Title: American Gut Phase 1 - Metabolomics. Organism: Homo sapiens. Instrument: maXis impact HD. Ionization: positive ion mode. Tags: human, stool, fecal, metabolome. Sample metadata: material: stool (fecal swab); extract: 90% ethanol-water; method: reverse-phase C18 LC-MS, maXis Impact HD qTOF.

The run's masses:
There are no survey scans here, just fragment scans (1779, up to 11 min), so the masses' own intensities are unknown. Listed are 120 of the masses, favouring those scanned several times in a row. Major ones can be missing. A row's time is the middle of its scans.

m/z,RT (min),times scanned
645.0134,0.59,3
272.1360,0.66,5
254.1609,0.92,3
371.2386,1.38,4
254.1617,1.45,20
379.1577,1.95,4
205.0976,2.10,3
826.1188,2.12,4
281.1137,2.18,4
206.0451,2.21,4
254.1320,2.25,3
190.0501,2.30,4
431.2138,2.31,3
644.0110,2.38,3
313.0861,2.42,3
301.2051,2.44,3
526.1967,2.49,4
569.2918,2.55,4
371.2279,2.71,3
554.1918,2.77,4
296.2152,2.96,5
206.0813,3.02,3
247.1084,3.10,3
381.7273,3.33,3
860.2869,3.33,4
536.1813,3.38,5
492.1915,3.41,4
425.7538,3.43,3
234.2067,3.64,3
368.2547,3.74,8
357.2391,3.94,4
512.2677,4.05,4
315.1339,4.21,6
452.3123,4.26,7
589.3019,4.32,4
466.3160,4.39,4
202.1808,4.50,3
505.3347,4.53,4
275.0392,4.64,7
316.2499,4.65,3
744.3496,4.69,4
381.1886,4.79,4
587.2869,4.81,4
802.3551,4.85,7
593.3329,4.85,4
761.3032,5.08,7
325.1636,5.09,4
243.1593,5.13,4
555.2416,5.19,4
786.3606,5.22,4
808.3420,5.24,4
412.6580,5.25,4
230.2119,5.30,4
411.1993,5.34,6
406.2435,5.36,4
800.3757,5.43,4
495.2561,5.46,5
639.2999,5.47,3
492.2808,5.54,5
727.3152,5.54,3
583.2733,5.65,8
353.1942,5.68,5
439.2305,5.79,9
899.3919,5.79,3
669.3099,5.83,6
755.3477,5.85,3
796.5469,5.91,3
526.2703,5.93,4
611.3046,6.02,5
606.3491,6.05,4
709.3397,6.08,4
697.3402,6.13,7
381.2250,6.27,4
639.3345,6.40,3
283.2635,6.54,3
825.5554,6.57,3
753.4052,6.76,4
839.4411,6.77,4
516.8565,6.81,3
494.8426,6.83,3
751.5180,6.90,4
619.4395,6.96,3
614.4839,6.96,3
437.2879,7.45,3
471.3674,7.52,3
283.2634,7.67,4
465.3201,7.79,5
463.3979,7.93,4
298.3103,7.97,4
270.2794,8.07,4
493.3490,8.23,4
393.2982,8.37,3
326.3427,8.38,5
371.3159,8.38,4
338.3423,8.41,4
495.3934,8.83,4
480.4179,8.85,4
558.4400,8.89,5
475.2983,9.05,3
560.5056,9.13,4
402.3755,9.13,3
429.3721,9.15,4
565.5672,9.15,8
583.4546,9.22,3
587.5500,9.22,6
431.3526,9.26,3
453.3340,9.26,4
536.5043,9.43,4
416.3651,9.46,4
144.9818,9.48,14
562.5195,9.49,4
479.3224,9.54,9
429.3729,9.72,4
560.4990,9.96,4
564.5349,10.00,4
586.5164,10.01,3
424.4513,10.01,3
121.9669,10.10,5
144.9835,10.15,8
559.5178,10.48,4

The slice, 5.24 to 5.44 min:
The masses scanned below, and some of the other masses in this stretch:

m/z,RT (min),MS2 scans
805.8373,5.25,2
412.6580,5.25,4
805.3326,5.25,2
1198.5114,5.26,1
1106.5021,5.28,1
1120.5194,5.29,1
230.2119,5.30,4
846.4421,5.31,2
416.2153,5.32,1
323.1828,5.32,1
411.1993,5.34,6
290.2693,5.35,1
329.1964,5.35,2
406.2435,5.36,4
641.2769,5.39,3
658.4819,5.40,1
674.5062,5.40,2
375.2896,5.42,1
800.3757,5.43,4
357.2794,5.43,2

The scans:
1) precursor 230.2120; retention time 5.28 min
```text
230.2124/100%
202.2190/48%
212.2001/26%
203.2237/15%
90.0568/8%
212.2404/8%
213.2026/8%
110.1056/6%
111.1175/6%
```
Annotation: The ion is C13H28NO2+. This scan alone may not settle the call.

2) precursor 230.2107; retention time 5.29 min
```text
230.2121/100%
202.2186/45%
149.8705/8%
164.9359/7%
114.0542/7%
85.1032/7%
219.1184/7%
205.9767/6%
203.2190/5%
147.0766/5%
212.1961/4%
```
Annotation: The ion is C13H28NO2+. This scan alone may not settle the call.

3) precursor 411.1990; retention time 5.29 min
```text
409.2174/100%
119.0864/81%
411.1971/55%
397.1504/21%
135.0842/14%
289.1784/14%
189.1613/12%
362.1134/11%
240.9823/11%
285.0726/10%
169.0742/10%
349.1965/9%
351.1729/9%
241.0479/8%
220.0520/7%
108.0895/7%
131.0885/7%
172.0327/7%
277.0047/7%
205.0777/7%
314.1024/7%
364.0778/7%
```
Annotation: Ion formula probably C19H32NaO8+. This scan alone may not settle the call. Some main peaks are unassigned, so the spectrum may be mixed.

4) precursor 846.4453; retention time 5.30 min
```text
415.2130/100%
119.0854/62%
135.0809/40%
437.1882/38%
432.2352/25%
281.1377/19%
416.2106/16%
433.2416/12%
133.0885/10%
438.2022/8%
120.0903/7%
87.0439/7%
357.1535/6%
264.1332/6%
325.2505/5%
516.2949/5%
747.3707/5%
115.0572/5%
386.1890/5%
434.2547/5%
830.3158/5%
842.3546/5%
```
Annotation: By mass alone: 135.0809 C9H11O+, 119.0854 C9H11+, 87.0439 C4H7O2+. No confident formula. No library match.

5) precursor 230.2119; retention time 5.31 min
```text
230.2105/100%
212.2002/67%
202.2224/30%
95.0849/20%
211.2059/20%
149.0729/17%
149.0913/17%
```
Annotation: The ion is C13H28NO2+.
Fragment ions: 230.2105 C13H28NO2+ (precursor); 212.2002 C13H26NO+; 95.0849 C7H11+

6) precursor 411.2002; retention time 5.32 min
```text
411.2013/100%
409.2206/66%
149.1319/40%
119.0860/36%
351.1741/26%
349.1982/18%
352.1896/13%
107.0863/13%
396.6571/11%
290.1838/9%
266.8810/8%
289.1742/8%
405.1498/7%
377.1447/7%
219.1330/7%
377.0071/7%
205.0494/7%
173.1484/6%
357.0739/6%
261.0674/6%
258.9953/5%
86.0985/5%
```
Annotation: The ion is C19H32NaO8+. This scan alone may not settle the call.

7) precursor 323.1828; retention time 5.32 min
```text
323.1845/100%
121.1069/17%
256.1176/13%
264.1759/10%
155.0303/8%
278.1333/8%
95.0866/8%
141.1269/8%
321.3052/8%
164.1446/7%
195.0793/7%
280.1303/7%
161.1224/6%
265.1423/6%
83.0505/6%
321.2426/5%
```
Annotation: Ion formula probably C16H28NaO5+. This scan alone may not settle the call.

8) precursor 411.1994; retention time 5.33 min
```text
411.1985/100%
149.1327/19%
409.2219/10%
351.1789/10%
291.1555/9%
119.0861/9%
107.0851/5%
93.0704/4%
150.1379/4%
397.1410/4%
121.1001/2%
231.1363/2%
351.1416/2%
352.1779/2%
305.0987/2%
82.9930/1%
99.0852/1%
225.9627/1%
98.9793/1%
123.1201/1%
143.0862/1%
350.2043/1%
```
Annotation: C19H32NaO8+; most likely C19H32O8 as [M+Na]+. No structure assigned. Likely class: Carboxylic acids and derivatives.
Fragment ions: 411.1985 C19H32NaO8+ (precursor); 351.1789 C17H28NaO6+; 351.1416 C16H24NaO7+; 291.1555 C15H24NaO4+; 231.1363 C13H20NaO2+; 149.1327 C11H17+; 143.0862 C11H11+; 119.0861 C9H11+; 107.0851 C8H11+; 93.0704 C7H9+

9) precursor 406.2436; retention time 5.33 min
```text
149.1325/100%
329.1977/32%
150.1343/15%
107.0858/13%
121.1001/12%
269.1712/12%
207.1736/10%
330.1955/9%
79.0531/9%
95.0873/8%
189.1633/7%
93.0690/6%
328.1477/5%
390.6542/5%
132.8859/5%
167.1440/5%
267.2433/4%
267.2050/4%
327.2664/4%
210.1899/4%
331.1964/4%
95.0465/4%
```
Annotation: Appears at about the same time as scan 8, and the two masses fit one molecule, C19H32O8, as [M+Na]+ there and [M+NH4]+ here. That would make the ion C19H36NO8+.
Fragment ions: 329.1977 C17H29O6+; 207.1736 C14H23O+; 189.1633 C14H21+; 167.1440 C11H19O+; 149.1325 C11H17+; 107.0858 C8H11+; 93.0690 C7H9+

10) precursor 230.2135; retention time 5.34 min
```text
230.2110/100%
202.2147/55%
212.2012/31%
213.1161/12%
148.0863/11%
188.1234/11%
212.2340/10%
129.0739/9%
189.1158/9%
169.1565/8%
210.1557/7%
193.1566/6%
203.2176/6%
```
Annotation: The ion is C13H28NO2+. This scan alone may not settle the call.

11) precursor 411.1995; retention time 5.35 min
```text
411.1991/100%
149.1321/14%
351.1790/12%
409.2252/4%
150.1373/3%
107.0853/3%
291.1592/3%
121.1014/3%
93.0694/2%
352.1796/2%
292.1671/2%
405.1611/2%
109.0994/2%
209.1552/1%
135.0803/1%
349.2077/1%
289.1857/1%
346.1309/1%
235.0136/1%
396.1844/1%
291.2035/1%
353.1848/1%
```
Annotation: C19H32NaO8+; most likely C19H32O8 as [M+Na]+. No structure assigned.
Fragment ions: 411.1991 C19H32NaO8+ (precursor); 351.1790 C17H28NaO6+; 292.1671 C17H24O4+•; 291.1592 C17H23O4+; 149.1321 C11H17+; 135.0803 C9H11O+; 121.1014 C9H13+; 107.0853 C8H11+; 93.0694 C7H9+

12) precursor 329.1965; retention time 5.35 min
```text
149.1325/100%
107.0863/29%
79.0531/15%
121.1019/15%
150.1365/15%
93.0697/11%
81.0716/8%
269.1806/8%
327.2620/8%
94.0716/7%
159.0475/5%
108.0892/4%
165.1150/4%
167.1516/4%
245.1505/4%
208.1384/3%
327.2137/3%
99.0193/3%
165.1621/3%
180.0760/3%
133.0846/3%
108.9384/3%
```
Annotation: C17H29O6+; most likely C17H28O6 as [M+H]+. No structure assigned. This scan alone may not settle the call.
Fragment ions: 149.1325 C11H17+; 121.1019 C9H13+; 107.0863 C8H11+; 93.0697 C7H9+

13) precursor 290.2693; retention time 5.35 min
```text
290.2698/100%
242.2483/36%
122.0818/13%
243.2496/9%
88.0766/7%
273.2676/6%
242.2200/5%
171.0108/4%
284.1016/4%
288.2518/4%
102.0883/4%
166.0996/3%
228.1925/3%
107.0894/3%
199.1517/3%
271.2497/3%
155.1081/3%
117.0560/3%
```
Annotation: The ion is C16H36NO3+. This scan alone may not settle the call.
Fragment ions: 290.2698 C16H36NO3+ (precursor); 242.2483 C15H32NO+; 122.0818 C4H12NO3+; 88.0766 C4H10NO+

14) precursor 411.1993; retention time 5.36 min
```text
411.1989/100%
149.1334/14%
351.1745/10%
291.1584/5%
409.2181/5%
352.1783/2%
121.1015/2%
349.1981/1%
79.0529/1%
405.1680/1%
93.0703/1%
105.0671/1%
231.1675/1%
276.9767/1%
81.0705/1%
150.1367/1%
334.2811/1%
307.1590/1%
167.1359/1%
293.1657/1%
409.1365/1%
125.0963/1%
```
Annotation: C19H32NaO8+; most likely C19H32O8 as [M+Na]+. No structure assigned. This scan alone may not settle the call.
Fragment ions: 411.1989 C19H32NaO8+ (precursor); 349.1981 C18H30NaO5+; 149.1334 C11H17+; 121.1015 C9H13+; 93.0703 C7H9+; 81.0705 C6H9+

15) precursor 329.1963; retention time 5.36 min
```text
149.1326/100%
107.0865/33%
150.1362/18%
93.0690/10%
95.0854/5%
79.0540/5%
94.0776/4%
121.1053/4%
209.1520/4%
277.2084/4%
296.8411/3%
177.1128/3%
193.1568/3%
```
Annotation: C17H29O6+; most likely C17H28O6 as [M+H]+. No structure assigned.
Fragment ions: 149.1326 C11H17+; 107.0865 C8H11+; 95.0854 C7H11+; 93.0690 C7H9+; 79.0540 C6H7+

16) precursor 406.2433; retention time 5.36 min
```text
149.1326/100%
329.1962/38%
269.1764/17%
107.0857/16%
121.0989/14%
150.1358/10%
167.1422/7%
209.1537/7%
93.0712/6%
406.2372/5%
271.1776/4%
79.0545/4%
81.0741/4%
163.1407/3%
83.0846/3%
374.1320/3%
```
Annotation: Comes out with scan 8, and the two masses fit one molecule, C19H32O8, as [M+Na]+ there and [M+NH4]+ here. So this ion is probably C19H36NO8+.
Fragment ions: 329.1962 C17H29O6+; 269.1764 C15H25O4+; 209.1537 C13H21O2+; 167.1422 C11H19O+; 149.1326 C11H17+; 107.0857 C8H11+

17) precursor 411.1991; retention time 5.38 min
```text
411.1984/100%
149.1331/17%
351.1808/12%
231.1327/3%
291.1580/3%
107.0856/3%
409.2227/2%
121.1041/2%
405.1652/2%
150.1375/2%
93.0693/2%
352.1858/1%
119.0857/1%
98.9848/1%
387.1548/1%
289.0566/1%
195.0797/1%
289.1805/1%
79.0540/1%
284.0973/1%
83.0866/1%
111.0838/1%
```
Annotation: C19H32NaO8+; most likely C19H32O8 as [M+Na]+. No structure assigned.
Fragment ions: 411.1984 C19H32NaO8+ (precursor); 351.1808 C19H27O6+; 289.1805 C18H25O3+; 195.0797 C14H11O+; 149.1331 C11H17+; 119.0857 C9H11+; 107.0856 C8H11+; 93.0693 C7H9+; 83.0866 C6H11+; 79.0540 C6H7+

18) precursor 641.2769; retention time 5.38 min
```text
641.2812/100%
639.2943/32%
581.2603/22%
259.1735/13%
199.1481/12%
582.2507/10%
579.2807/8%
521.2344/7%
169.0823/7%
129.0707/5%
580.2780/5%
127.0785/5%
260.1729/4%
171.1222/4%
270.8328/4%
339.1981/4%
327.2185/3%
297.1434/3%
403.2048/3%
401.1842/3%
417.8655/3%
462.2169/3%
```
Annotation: Ion formula probably C29H46NaO14+. This scan alone may not settle the call.

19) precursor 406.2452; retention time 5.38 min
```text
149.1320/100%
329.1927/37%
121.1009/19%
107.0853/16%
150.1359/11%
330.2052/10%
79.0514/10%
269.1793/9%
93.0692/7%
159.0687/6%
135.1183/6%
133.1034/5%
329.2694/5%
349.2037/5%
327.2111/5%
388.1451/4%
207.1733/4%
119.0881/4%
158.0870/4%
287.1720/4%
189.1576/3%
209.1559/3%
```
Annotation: Elutes with scan 8, and together they fit one molecule, C19H32O8, as [M+Na]+ there and [M+NH4]+ here. The ion is then C19H36NO8+.
Fragment ions: 207.1733 C14H23O+; 149.1320 C11H17+; 121.1009 C9H13+; 107.0853 C8H11+; 93.0692 C7H9+

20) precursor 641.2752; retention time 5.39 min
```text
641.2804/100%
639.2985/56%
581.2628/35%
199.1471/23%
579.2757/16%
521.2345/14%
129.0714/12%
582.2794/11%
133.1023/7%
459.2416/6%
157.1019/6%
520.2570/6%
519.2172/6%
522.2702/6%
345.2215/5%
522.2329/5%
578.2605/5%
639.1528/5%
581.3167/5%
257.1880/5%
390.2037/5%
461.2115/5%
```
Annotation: Ion formula probably C29H46NaO14+. This scan alone may not settle the call.
Fragment ions: 641.2804 C29H46NaO14+ (precursor); 581.2628 C29H41O12+; 579.2757 C28H44NaO11+; 521.2345 C25H38NaO10+; 519.2172 C25H36NaO10+; 459.2416 C19H39O12+; 345.2215 C25H29O+; 257.1880 C16H26NaO+; 157.1019 C12H13+

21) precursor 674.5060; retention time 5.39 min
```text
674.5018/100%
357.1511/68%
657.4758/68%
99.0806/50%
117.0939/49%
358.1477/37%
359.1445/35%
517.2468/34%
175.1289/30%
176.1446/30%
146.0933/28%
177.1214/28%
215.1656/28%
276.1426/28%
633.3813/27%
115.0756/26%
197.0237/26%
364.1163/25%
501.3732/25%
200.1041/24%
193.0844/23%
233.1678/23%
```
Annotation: Ion formula probably C33H72NO12+. This scan alone may not settle the call.

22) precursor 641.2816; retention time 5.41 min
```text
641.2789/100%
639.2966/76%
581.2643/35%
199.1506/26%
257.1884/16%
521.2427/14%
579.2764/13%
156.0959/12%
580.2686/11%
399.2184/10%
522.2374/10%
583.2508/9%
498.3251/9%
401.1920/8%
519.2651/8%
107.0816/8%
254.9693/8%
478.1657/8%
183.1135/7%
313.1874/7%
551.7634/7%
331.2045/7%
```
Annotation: Ion formula probably C29H46NaO14+. This scan alone may not settle the call.

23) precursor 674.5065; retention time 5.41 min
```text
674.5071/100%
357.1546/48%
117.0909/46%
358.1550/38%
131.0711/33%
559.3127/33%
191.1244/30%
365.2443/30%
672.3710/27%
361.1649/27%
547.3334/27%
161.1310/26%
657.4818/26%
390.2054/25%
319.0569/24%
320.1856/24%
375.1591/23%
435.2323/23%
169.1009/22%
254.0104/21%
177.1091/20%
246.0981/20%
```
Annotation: Ion formula probably C33H72NO12+. This scan alone may not settle the call.

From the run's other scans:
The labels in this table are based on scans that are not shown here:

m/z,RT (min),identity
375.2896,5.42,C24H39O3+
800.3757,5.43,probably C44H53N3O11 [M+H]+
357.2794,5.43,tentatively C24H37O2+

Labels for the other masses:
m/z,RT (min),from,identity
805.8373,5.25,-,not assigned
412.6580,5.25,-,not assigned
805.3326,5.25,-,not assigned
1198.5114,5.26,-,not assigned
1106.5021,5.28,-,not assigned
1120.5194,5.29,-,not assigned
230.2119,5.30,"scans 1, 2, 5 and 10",probably C13H28NO2+
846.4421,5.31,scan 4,not assigned
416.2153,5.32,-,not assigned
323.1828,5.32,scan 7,tentatively C16H28NaO5+
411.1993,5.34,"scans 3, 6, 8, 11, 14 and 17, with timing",probably [M+Na]+ of the molecule that gives 406.2435 (C19H32O8)
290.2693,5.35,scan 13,probably C16H36NO3+
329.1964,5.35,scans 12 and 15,probably C17H28O6 [M+H]+
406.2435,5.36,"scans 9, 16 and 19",probably C19H32O8 [M+NH4]+
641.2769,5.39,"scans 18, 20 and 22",tentatively C29H46NaO14+
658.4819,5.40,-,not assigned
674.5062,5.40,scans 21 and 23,tentatively C33H72NO12+

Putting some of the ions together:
- At 5.36 min, 2 masses probably come from one molecule, C19H32O8: 406.2435 [M+NH4]+ and 411.1993 [M+Na]+.